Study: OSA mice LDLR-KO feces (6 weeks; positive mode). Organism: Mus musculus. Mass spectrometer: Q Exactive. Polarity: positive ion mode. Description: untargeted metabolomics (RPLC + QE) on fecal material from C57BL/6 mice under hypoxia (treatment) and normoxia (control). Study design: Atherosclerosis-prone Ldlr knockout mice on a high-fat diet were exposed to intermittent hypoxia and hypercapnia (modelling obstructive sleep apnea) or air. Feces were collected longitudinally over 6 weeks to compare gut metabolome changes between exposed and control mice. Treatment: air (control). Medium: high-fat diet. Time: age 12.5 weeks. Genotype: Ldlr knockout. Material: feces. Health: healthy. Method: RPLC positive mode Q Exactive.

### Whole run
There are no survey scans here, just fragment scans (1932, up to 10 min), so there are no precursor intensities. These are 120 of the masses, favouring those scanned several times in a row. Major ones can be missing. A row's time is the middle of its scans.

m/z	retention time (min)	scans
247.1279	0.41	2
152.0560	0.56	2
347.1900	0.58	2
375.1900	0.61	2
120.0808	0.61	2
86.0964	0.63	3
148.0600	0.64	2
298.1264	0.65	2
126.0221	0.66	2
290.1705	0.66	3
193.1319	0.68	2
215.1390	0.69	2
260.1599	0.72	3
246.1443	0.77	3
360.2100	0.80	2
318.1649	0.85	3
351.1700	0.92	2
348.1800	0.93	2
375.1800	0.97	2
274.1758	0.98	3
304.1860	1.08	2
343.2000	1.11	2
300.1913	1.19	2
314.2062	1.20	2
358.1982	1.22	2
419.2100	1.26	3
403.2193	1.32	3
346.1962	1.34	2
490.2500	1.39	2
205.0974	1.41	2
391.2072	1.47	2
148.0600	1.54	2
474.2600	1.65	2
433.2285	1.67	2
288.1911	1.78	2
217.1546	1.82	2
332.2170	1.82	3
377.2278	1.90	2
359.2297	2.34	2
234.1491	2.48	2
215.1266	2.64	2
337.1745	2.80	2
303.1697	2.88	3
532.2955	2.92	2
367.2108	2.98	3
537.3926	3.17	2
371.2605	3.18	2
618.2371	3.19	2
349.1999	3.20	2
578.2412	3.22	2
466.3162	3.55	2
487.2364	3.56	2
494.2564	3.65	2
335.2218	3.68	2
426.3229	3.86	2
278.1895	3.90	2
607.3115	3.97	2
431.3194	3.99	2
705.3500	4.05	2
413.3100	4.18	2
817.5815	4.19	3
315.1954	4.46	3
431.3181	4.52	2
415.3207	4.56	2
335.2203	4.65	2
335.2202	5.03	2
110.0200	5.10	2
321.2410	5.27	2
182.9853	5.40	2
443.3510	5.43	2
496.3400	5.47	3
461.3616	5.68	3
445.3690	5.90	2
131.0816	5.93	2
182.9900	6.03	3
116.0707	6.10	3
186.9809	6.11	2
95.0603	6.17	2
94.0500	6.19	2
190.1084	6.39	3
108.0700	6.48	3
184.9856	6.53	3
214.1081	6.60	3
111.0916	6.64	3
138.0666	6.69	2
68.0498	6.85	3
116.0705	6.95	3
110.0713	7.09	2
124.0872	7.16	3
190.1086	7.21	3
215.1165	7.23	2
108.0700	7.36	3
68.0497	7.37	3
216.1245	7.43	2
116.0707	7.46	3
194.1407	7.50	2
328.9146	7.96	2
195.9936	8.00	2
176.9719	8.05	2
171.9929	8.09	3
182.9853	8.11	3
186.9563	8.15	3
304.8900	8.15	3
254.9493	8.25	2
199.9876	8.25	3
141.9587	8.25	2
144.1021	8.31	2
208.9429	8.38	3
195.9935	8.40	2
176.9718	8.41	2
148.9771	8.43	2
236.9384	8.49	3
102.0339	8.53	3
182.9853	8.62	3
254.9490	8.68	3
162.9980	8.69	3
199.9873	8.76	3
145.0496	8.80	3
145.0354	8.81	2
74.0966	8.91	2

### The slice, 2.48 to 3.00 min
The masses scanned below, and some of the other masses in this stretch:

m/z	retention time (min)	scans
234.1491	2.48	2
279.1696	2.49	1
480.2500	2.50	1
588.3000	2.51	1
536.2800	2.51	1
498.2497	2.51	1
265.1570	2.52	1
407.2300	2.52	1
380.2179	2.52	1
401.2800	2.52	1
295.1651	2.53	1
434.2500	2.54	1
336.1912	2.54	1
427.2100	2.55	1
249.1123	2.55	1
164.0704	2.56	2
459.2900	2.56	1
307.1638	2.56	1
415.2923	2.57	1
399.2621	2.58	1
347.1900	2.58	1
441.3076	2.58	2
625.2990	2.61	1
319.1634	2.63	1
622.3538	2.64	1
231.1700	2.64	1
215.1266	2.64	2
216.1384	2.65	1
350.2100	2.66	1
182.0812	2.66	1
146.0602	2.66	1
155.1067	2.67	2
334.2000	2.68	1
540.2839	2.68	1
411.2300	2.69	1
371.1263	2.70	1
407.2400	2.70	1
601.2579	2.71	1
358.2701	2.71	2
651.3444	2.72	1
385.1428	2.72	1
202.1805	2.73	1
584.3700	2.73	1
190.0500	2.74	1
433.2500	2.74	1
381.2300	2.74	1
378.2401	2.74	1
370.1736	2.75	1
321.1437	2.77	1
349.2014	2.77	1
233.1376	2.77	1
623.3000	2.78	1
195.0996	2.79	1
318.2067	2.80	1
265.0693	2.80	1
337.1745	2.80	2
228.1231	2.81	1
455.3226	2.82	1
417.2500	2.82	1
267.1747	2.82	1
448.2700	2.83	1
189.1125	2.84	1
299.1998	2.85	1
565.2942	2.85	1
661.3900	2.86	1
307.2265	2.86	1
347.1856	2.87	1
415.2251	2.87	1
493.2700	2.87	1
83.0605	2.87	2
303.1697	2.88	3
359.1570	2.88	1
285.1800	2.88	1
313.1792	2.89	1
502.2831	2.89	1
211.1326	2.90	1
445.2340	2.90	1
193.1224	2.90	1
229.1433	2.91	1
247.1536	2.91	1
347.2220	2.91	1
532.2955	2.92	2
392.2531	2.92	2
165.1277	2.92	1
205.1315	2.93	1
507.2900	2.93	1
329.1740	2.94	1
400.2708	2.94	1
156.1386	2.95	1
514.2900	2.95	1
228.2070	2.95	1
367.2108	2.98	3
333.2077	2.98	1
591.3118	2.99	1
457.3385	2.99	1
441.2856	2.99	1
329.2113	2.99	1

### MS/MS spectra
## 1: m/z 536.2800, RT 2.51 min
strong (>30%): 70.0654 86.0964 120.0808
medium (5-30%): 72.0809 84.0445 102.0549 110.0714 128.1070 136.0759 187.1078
Fragments with one fitting formula: 120.0808 C8H10N+, 102.0549 C4H8NO2+, 86.0964 C5H12N+, 84.0445 C4H6NO+, 72.0809 C4H10N+, 70.0654 C4H8N+. Possible markers: 120.0808 (phenylalanine immonium), 86.0964 (leucine or isoleucine immonium), 70.0654 (proline immonium). Formula: undetermined. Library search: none.

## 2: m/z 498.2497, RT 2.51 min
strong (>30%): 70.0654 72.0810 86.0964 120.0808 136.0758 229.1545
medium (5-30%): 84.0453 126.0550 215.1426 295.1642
Fragments with one fitting formula: 120.0808 C8H10N+, 86.0964 C5H12N+, 84.0453 C4H6NO+, 72.0810 C4H10N+, 70.0654 C4H8N+. Possible markers: 120.0808 (phenylalanine immonium), 86.0964 (leucine or isoleucine immonium), 84.0453 (glutamate or glutamine fragment). Formula: undetermined. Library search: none.

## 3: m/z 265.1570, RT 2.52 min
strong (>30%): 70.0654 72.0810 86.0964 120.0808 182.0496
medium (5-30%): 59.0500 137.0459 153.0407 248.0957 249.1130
Fragments with one fitting formula: 86.0964 C5H12N+, 72.0810 C4H10N+, 70.0654 C4H8N+, 59.0500 C3H7O+. Possible markers: 86.0964 (leucine or isoleucine immonium), 70.0654 (proline immonium). Formula: undetermined. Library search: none.

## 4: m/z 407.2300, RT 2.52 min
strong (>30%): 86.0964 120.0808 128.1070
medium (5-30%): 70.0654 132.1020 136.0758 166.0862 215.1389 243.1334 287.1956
C20H31N4O5+; most likely C20H30N4O5 as [M+H]+. No structure assigned. This scan alone may not settle the call.
Peaks: 287.1956 = C14H27N2O4+ | 243.1334 = C11H19N2O4+ | 215.1389 = C10H19N2O3+ | 166.0862 = C9H12NO2+ | 136.0758 = C8H10NO+ | 132.1020 = C6H14NO2+ | 128.1070 = C7H14NO+ | 120.0808 = C8H10N+ | 86.0964 = C5H12N+ | 70.0654 = C4H8N+
Chance of each structure for C20H30N4O5 [M+H]+: Ile-Gln-Phe, CCC(C)C(N)C(=O)NC(CCC(N)=O)C(=O)NC(Cc1ccccc1)C(=O)O: 29% | Leu-Gln-Phe, CC(C)CC(N)C(=O)NC(CCC(N)=O)C(=O)NC(Cc1ccccc1)C(=O)O: 9% | none of these: 62%

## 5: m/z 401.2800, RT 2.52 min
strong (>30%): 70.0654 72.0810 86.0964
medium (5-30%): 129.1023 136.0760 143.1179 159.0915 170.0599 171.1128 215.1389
Fragments with one fitting formula: 159.0915 C10H11N2+, 86.0964 C5H12N+, 72.0810 C4H10N+, 70.0654 C4H8N+. Possible markers: 86.0964 (leucine or isoleucine immonium), 70.0654 (proline immonium). Tentative formulas, best first: C24H37N2O3+ 0.42. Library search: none.

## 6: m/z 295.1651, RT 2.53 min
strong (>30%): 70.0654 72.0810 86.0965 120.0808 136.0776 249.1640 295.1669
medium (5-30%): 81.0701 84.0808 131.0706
Best ion formula, uncertain: C15H23N2O4+.
Peaks: 295.1669 = C15H23N2O4+ (precursor) | 131.0706 = C6H11O3+ | 120.0808 = C8H10N+ | 86.0965 = C5H12N+ | 84.0808 = C5H10N+ | 81.0701 = C6H9+ | 72.0810 = C4H10N+ | 70.0654 = C4H8N+

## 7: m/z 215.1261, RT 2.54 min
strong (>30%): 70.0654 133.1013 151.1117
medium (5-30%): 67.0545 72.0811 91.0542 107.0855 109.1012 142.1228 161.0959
Fragments with one fitting formula: 109.1012 C8H13+, 107.0855 C8H11+, 72.0811 C4H10N+, 70.0654 C4H8N+. Possible markers: 70.0654 (proline immonium). Formula: undetermined. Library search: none.

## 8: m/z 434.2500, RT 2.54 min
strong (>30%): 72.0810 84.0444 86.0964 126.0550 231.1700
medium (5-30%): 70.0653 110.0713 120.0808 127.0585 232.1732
C19H36N3O8+; most likely C19H35N3O8 as [M+H]+. No structure assigned.
Peaks: 231.1700 = C11H23N2O3+ | 126.0550 = C6H8NO2+ | 120.0808 = C8H10N+ | 110.0713 = C5H8N3+ | 86.0964 = C5H12N+ | 84.0444 = C4H6NO+ | 72.0810 = C4H10N+ | 70.0653 = C4H8N+

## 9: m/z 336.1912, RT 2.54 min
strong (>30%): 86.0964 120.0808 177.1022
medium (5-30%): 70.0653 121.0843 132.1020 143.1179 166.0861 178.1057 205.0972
[M+H]+ of C17H25N3O4; a weak lead is Gly-Leu-Phe, CC(C)CC(NC(=O)CN)C(=O)NC(Cc1ccccc1)C(=O)O or something close to it.
Peaks: 205.0972 = C11H13N2O2+ | 177.1022 = C10H13N2O+ | 166.0861 = C9H12NO2+ | 143.1179 = C7H15N2O+ | 132.1020 = C6H14NO2+ | 120.0808 = C8H10N+ | 86.0964 = C5H12N+ | 70.0653 = C4H8N+
Chance of each structure for C17H25N3O4 [M+H]+: Gly-Leu-Phe, CC(C)CC(NC(=O)CN)C(=O)NC(Cc1ccccc1)C(=O)O: 29% | Gly-Phe-Leu, CC(C)CC(NC(=O)C(Cc1ccccc1)NC(=O)CN)C(=O)O: 5% | Gly-Phe-Ile, CCC(C)C(NC(=O)C(Cc1ccccc1)NC(=O)CN)C(=O)O: 5% | Gly-Ile-Phe, CCC(C)C(NC(=O)CN)C(=O)NC(Cc1ccccc1)C(=O)O: 5% | none of these: 56%

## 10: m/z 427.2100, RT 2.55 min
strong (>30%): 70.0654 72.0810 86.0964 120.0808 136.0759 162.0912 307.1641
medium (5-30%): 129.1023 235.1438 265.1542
Best ion formula, uncertain: C20H31N2O8+.
Peaks: 307.1641 = C16H23N2O4+ | 265.1542 = C14H21N2O3+ | 235.1438 = C13H19N2O2+ | 162.0912 = C10H12NO+ | 136.0759 = C8H10NO+ | 129.1023 = C6H13N2O+ | 120.0808 = C8H10N+ | 86.0964 = C5H12N+ | 72.0810 = C4H10N+ | 70.0654 = C4H8N+

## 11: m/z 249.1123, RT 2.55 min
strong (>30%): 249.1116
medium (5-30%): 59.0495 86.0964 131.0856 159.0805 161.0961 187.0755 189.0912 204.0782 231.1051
Mass differences fit C2H4O2 to 189.0912. Fragments with one fitting formula: 131.0856 C10H11+, 86.0964 C5H12N+, 59.0495 C3H7O+. Possible markers: 86.0964 (leucine or isoleucine immonium). Formula: undetermined. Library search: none.

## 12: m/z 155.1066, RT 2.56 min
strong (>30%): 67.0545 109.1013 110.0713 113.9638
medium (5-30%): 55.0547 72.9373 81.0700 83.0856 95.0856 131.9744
C9H15O2+; most likely C9H14O2 as [M+H]+. No structure assigned.
Peaks: 109.1013 = C8H13+ loss of CH2O2 | 95.0856 = C7H11+ loss of C2H4O2 | 83.0856 = C6H11+ loss of C3H4O2 | 81.0700 = C6H9+ loss of C3H6O2 | 67.0545 = C5H7+ loss of C4H8O2 | 55.0547 = C4H7+

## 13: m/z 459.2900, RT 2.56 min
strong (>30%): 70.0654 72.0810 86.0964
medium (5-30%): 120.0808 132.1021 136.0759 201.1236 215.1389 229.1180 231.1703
Fragments with one fitting formula: 120.0808 C8H10N+, 86.0964 C5H12N+, 72.0810 C4H10N+, 70.0654 C4H8N+. Possible markers: 86.0964 (leucine or isoleucine immonium), 70.0654 (proline immonium). Formula: undetermined. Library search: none.

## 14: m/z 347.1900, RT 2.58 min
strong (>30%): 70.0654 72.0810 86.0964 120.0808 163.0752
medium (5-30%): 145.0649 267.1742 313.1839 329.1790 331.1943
Mass differences fit H2O to 329.1790. Fragments with one fitting formula: 120.0808 C8H10N+, 86.0964 C5H12N+, 72.0810 C4H10N+, 70.0654 C4H8N+. Possible markers: 120.0808 (phenylalanine immonium), 86.0964 (leucine or isoleucine immonium), 70.0654 (proline immonium). Formula: undetermined. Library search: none.

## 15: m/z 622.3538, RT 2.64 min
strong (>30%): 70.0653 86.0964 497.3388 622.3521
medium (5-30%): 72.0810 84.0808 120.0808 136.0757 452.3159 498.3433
Fragments with one fitting formula: 120.0808 C8H10N+, 86.0964 C5H12N+, 84.0808 C5H10N+, 72.0810 C4H10N+, 70.0653 C4H8N+. Possible markers: 120.0808 (phenylalanine immonium), 86.0964 (leucine or isoleucine immonium), 84.0808 (lysine or pipecolate immonium). Formula: undetermined. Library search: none.

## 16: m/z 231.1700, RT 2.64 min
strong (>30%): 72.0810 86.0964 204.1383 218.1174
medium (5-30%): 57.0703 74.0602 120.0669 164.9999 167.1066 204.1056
C11H23N2O3+; most likely C11H22N2O3 as [M+H]+. No structure assigned.
Peaks: 167.1066 = C10H15O2+ | 86.0964 = C5H12N+ | 74.0602 = C3H8NO+ | 72.0810 = C4H10N+ | 57.0703 = C4H9+

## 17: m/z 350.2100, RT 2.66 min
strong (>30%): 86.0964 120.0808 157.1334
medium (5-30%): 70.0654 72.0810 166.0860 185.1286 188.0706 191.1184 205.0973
[M+H]+ of C18H27N3O4; a weak lead is Ala-Leu-Phe, CC(C)CC(NC(=O)C(C)N)C(=O)NC(Cc1ccccc1)C(=O)O or something close to it.
Peaks: 205.0973 = C11H13N2O2+ | 191.1184 = C11H15N2O+ | 188.0706 = C11H10NO2+ | 185.1286 = C9H17N2O2+ | 166.0860 = C9H12NO2+ | 157.1334 = C8H17N2O+ | 120.0808 = C8H10N+ | 86.0964 = C5H12N+ | 72.0810 = C4H10N+ | 70.0654 = C4H8N+
Chance of each structure for C18H27N3O4 [M+H]+: Ala-Leu-Phe, CC(C)CC(NC(=O)C(C)N)C(=O)NC(Cc1ccccc1)C(=O)O: 40% | Ala-Ile-Phe, CCC(C)C(NC(=O)C(C)N)C(=O)NC(Cc1ccccc1)C(=O)O: 4% | Ala-Phe-Leu, CC(C)CC(NC(=O)C(Cc1ccccc1)NC(=O)C(C)N)C(=O)O: 3% | none of these: 53%

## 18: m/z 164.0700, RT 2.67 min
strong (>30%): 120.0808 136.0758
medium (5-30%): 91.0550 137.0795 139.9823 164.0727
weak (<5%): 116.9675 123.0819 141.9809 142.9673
[M+H-H2O]+ of C9H11NO3; a weak lead is Tyrosine, NC(Cc1ccc(O)cc1)C(=O)O or something close to it.
Peaks: 136.0758 = C8H10NO+ loss of CO | 120.0808 = C8H10N+ loss of CO2 | 91.0550 = C7H7+ loss of C2H3NO2
Chance of each structure for C9H11NO3 [M+H-H2O]+: Tyrosine, NC(Cc1ccc(O)cc1)C(=O)O: 7% | 3-Hydroxyphenylalanine, NC(Cc1cccc(O)c1)C(=O)O: 3% | none of these: 90%

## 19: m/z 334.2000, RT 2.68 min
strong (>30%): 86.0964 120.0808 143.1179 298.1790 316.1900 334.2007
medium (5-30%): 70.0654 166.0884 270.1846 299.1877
Best ion formula, uncertain: C19H28NO4+. This scan alone may not settle the call.
Peaks: 334.2007 = C19H28NO4+ (precursor) | 316.1900 = C19H26NO3+ loss of H2O | 299.1877 = C19H25NO2+• | 298.1790 = C19H24NO2+ loss of 2 H2O | 270.1846 = C18H24NO+ loss of CH2O2 + H2O | 120.0808 = C8H10N+ | 86.0964 = C5H12N+ | 70.0654 = C4H8N+

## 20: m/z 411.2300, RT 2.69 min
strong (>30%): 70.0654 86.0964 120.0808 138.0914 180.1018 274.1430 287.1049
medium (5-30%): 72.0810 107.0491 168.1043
C24H31N2O4+; most likely C24H30N2O4 as [M+H]+. No structure assigned. This scan alone may not settle the call.
Peaks: 274.1430 = C16H20NO3+ | 180.1018 = C10H14NO2+ | 138.0914 = C8H12NO+ | 120.0808 = C8H10N+ | 107.0491 = C7H7O+ | 86.0964 = C5H12N+ | 72.0810 = C4H10N+ | 70.0654 = C4H8N+

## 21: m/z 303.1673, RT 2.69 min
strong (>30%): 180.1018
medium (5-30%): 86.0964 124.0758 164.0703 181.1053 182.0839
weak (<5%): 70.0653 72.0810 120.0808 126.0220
Best ion formula, uncertain: C17H23N2O3+.
Peaks: 180.1018 = C10H14NO2+ | 164.0703 = C9H10NO2+ | 124.0758 = C7H10NO+ | 120.0808 = C8H10N+ | 86.0964 = C5H12N+ | 70.0653 = C4H8N+

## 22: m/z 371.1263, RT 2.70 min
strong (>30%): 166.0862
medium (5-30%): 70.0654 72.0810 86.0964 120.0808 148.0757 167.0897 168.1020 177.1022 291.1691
Fragments with one fitting formula: 120.0808 C8H10N+, 86.0964 C5H12N+, 72.0810 C4H10N+, 70.0654 C4H8N+. Possible markers: 120.0808 (phenylalanine immonium), 86.0964 (leucine or isoleucine immonium). Tentative formulas, best first: C16H23N2O6S+ 0.16. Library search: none.

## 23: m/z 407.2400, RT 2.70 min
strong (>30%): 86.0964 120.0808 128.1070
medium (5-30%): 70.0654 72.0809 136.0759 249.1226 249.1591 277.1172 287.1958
Fragments with one fitting formula: 120.0808 C8H10N+, 86.0964 C5H12N+, 72.0809 C4H10N+, 70.0654 C4H8N+. Possible markers: 120.0808 (phenylalanine immonium), 86.0964 (leucine or isoleucine immonium), 70.0654 (proline immonium). Formula: undetermined. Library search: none.

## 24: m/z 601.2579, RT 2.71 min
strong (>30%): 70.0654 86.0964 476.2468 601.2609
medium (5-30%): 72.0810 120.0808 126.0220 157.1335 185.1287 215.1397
Fragments with one fitting formula: 120.0808 C8H10N+, 86.0964 C5H12N+, 72.0810 C4H10N+, 70.0654 C4H8N+. Possible markers: 120.0808 (phenylalanine immonium), 86.0964 (leucine or isoleucine immonium), 70.0654 (proline immonium). Tentative formulas, best first: C31H41N2O8S+ 0.10. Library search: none.

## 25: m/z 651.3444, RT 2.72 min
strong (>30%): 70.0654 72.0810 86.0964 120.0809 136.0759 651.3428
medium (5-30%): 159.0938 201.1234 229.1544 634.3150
Mass differences fit NH3 to 634.3150. Fragments with one fitting formula: 120.0809 C8H10N+, 86.0964 C5H12N+, 72.0810 C4H10N+, 70.0654 C4H8N+. Possible markers: 120.0809 (phenylalanine immonium), 86.0964 (leucine or isoleucine immonium), 70.0654 (proline immonium). Tentative formulas, best first: C40H47N2O6+ 0.21; C30H56N2O9PS+ 0.19. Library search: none.

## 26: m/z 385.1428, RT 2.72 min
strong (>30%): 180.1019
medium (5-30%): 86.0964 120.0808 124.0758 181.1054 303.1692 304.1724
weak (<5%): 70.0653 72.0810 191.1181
Fragments with one fitting formula: 120.0808 C8H10N+, 86.0964 C5H12N+. Tentative formulas, best first: C17H25N2O6S+ 0.22. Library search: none.

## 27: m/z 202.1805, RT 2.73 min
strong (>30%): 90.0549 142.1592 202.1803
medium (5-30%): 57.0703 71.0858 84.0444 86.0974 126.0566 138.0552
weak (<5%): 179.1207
C11H24NO2+; most likely C11H23NO2 as [M+H]+. No structure assigned.
Peaks: 202.1803 = C11H24NO2+ (precursor) | 142.1592 = C9H20N+ loss of C2H4O2 | 90.0549 = C3H8NO2+ | 86.0974 = C5H12N+ | 84.0444 = C4H6NO+ | 71.0858 = C5H11+ | 57.0703 = C4H9+

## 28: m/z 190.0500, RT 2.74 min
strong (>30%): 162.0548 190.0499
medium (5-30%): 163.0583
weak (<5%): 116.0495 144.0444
[M+H]+ of C10H7NO3, probably Kynurenic acid, O=C(O)c1cc(=O)c2ccccc2[nH]1.
Peaks: 190.0499 = C10H8NO3+ (precursor) | 162.0548 = C9H8NO2+ loss of CO
Chance of each structure for C10H7NO3 [M+H]+: Kynurenic acid, O=C(O)c1cc(=O)c2ccccc2[nH]1: 79% | 8-hydroxy-2-quinolinecarboxylic acid, O=C(O)c1ccc2cccc(O)c2n1: 5% | none of these: 16%

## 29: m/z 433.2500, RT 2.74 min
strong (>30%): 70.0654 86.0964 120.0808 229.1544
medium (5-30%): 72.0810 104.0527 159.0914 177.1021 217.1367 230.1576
Fragments with one fitting formula: 159.0914 C10H11N2+, 120.0808 C8H10N+, 86.0964 C5H12N+, 72.0810 C4H10N+, 70.0654 C4H8N+. Possible markers: 120.0808 (phenylalanine immonium), 86.0964 (leucine or isoleucine immonium), 70.0654 (proline immonium). Tentative formulas, best first: C24H37N2O3S+ 0.11. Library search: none.

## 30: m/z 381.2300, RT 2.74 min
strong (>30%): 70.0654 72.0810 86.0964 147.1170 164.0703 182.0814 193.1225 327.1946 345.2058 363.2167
Fragments with one fitting formula: 147.1170 C11H15+, 86.0964 C5H12N+, 72.0810 C4H10N+, 70.0654 C4H8N+. Possible markers: 86.0964 (leucine or isoleucine immonium), 70.0654 (proline immonium). Formula: undetermined. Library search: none.

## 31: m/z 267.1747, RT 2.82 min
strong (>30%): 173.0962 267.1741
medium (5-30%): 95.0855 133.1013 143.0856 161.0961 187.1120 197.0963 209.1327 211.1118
Mass differences fit C4H8 to 211.1118. Fragments with one fitting formula: 143.0856 C11H11+, 133.1013 C10H13+, 95.0855 C7H11+. Formula: undetermined. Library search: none.

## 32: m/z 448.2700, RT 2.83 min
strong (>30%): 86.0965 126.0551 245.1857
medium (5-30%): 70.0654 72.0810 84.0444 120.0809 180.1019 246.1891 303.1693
Fragments with one fitting formula: 120.0809 C8H10N+, 86.0965 C5H12N+, 84.0444 C4H6NO+, 72.0810 C4H10N+, 70.0654 C4H8N+. Possible markers: 120.0809 (phenylalanine immonium), 86.0965 (leucine or isoleucine immonium), 84.0444 (glutamate or glutamine fragment). Formula: undetermined. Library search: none.

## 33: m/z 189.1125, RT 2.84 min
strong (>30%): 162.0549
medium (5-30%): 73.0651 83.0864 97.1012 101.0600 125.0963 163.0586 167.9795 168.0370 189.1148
C9H17O4+; most likely C9H16O4 as [M+H]+. No structure assigned. Much of the strong signal is not assigned to this ion.

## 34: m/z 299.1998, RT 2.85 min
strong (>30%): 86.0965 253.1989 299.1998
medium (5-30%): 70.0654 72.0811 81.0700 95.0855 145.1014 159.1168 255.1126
Fragments with one fitting formula: 159.1168 C12H15+, 145.1014 C11H13+, 95.0855 C7H11+, 86.0965 C5H12N+, 81.0700 C6H9+, 72.0811 C4H10N+, 70.0654 C4H8N+. Possible markers: 86.0965 (leucine or isoleucine immonium), 70.0654 (proline immonium). Formula: undetermined. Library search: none.

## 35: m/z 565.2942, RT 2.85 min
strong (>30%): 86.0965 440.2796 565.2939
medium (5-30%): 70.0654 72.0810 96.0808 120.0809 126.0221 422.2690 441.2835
Fragments with one fitting formula: 120.0809 C8H10N+, 96.0808 C6H10N+, 86.0965 C5H12N+, 72.0810 C4H10N+, 70.0654 C4H8N+. Possible markers: 120.0809 (phenylalanine immonium), 86.0965 (leucine or isoleucine immonium), 70.0654 (proline immonium). Tentative formulas, best first: C29H45N2O7S+ 0.12. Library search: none.

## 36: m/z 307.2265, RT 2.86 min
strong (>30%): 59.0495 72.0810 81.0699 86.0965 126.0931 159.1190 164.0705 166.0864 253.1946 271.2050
Mass differences fit 2 H2O to 271.2050, 3 H2O to 253.1946. Fragments with one fitting formula: 86.0965 C5H12N+, 81.0699 C6H9+, 72.0810 C4H10N+, 59.0495 C3H7O+. Possible markers: 86.0965 (leucine or isoleucine immonium). Formula: undetermined. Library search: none.

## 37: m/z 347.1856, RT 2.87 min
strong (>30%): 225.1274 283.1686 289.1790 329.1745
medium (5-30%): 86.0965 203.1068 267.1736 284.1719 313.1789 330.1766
Mass differences fit H2O to 329.1745, CH2O2 + H2O to 283.1686. Fragments with one fitting formula: 86.0965 C5H12N+. Possible markers: 86.0965 (leucine or isoleucine immonium). Formula: undetermined. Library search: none.

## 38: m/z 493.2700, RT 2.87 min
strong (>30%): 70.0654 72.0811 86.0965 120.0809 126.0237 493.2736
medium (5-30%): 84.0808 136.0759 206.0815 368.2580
Fragments with one fitting formula: 120.0809 C8H10N+, 86.0965 C5H12N+, 84.0808 C5H10N+, 72.0811 C4H10N+, 70.0654 C4H8N+. Possible markers: 120.0809 (phenylalanine immonium), 86.0965 (leucine or isoleucine immonium), 70.0654 (proline immonium). Formula: undetermined. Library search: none.

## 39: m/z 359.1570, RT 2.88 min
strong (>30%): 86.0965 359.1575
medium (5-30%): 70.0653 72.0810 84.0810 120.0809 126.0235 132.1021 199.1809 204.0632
Best ion formula, uncertain: C17H24N2NaO5+. This scan alone may not settle the call.
Peaks: 359.1575 = C17H24N2NaO5+ (precursor) | 204.0632 = C9H11NNaO3+ | 132.1021 = C6H14NO2+ | 120.0809 = C8H10N+ | 86.0965 = C5H12N+ | 84.0810 = C5H10N+ | 72.0810 = C4H10N+ | 70.0653 = C4H8N+

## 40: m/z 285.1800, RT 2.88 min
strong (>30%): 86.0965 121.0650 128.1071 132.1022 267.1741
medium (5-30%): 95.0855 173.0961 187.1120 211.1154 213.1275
Best ion formula, uncertain: C14H25N2O4+.
Peaks: 187.1120 = C13H15O+ | 173.0961 = C12H13O+ | 132.1022 = C6H14NO2+ | 128.1071 = C7H14NO+ | 121.0650 = C8H9O+ | 95.0855 = C7H11+ | 86.0965 = C5H12N+

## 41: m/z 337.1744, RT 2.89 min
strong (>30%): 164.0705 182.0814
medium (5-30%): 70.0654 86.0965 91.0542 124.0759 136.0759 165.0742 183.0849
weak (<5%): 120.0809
Best ion formula, uncertain: C17H25N2O5+. This ion alone may not settle the call.
Peaks: 182.0814 = C9H12NO3+ | 164.0705 = C9H10NO2+ | 136.0759 = C8H10NO+ | 124.0759 = C7H10NO+ | 91.0542 = C7H7+ | 86.0965 = C5H12N+ | 70.0654 = C4H8N+

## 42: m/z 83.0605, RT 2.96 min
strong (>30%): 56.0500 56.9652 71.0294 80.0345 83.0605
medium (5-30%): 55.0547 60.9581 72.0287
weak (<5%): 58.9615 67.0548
Ion formula C4H7N2+; adduct and structure open. This scan alone may not settle the call. Much of the strong signal is not assigned to this ion.

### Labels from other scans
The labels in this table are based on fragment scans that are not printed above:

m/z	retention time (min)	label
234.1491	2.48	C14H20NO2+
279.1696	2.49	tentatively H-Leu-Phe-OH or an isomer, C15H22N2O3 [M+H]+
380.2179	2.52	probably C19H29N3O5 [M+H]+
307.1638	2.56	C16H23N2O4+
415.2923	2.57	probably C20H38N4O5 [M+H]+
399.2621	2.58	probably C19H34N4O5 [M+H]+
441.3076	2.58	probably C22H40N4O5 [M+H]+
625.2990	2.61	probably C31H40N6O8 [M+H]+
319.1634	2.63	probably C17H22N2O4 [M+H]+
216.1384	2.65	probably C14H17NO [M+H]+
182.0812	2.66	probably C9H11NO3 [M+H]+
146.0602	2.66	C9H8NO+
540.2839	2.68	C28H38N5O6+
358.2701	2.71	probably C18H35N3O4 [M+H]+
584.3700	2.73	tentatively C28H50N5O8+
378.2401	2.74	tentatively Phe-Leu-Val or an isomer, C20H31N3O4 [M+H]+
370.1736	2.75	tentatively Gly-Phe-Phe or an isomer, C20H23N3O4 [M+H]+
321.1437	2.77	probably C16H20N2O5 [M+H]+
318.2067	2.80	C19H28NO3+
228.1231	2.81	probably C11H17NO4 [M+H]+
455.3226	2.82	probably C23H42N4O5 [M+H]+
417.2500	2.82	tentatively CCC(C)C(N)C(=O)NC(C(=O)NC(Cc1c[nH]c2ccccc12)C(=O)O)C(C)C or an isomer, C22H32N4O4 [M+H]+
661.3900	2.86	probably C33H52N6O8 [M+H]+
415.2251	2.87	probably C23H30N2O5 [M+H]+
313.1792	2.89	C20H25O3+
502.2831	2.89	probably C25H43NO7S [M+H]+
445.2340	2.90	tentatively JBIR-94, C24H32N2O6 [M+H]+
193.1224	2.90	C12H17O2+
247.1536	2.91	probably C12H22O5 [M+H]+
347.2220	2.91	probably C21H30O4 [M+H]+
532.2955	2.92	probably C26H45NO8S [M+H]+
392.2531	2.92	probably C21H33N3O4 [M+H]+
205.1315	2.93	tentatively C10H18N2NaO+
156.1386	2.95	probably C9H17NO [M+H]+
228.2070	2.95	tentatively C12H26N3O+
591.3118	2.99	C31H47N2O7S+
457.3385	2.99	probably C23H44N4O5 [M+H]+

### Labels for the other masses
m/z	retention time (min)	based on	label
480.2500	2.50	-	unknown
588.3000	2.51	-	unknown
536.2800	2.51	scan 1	unknown
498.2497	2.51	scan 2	unknown
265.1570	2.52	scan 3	unknown
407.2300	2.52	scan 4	probably C20H30N4O5 [M+H]+
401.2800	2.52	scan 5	unknown
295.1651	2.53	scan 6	tentatively C15H23N2O4+
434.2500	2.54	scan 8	probably C19H35N3O8 [M+H]+
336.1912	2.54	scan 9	tentatively Gly-Leu-Phe or an isomer, C17H25N3O4 [M+H]+
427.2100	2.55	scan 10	tentatively C20H31N2O8+
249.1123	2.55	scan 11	unknown
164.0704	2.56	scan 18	tentatively Tyrosine or an isomer, C9H11NO3 [M+H-H2O]+
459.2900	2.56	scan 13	unknown
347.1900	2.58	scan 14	unknown
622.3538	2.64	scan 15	unknown
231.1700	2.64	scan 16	probably C11H22N2O3 [M+H]+
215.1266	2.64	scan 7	unknown
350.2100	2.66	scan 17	tentatively Ala-Leu-Phe or an isomer, C18H27N3O4 [M+H]+
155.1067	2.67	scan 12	probably C9H14O2 [M+H]+
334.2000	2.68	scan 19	tentatively C19H28NO4+
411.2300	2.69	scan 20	probably C24H30N2O4 [M+H]+
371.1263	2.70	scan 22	unknown
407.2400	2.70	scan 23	unknown
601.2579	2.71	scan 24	unknown
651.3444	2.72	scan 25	unknown
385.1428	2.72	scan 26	unknown
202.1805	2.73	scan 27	probably C11H23NO2 [M+H]+
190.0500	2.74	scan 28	likely Kynurenic acid, C10H7NO3 [M+H]+
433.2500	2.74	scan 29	unknown
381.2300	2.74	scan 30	unknown
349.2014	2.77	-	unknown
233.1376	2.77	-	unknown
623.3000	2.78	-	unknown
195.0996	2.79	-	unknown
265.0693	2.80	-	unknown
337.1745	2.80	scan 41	tentatively C17H25N2O5+
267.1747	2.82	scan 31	unknown
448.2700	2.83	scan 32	unknown
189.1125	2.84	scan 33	probably C9H16O4 [M+H]+ (the spectrum may be mixed)
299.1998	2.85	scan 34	unknown
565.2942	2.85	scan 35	unknown
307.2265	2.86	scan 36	unknown
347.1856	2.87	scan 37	unknown
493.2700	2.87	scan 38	unknown
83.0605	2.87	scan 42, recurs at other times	probably C4H7N2+ (the spectrum may be mixed) (perhaps background, or a peak's tail)
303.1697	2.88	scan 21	tentatively C17H23N2O3+
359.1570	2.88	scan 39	tentatively C17H24N2NaO5+
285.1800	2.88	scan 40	tentatively C14H25N2O4+
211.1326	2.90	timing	probably [M+H-2H2O]+ of the molecule that gives 247.1536 (C12H22O5)
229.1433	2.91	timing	probably [M+H-H2O]+ of the molecule that gives 247.1536 (C12H22O5)
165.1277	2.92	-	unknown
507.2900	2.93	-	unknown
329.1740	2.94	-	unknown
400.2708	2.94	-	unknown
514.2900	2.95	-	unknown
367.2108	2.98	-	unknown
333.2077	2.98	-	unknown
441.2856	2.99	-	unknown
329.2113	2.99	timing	probably [M+H-H2O]+ of the molecule that gives 347.2220 (C21H30O4)

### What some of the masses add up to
- At 2.91 min, 3 masses probably come from one molecule, C12H22O5: 247.1536 [M+H]+, 229.1433 [M+H-H2O]+ and 211.1326 [M+H-2H2O]+.
- At 2.91 min, 2 masses probably come from one molecule, C21H30O4: 347.2220 [M+H]+ and 329.2113 [M+H-H2O]+.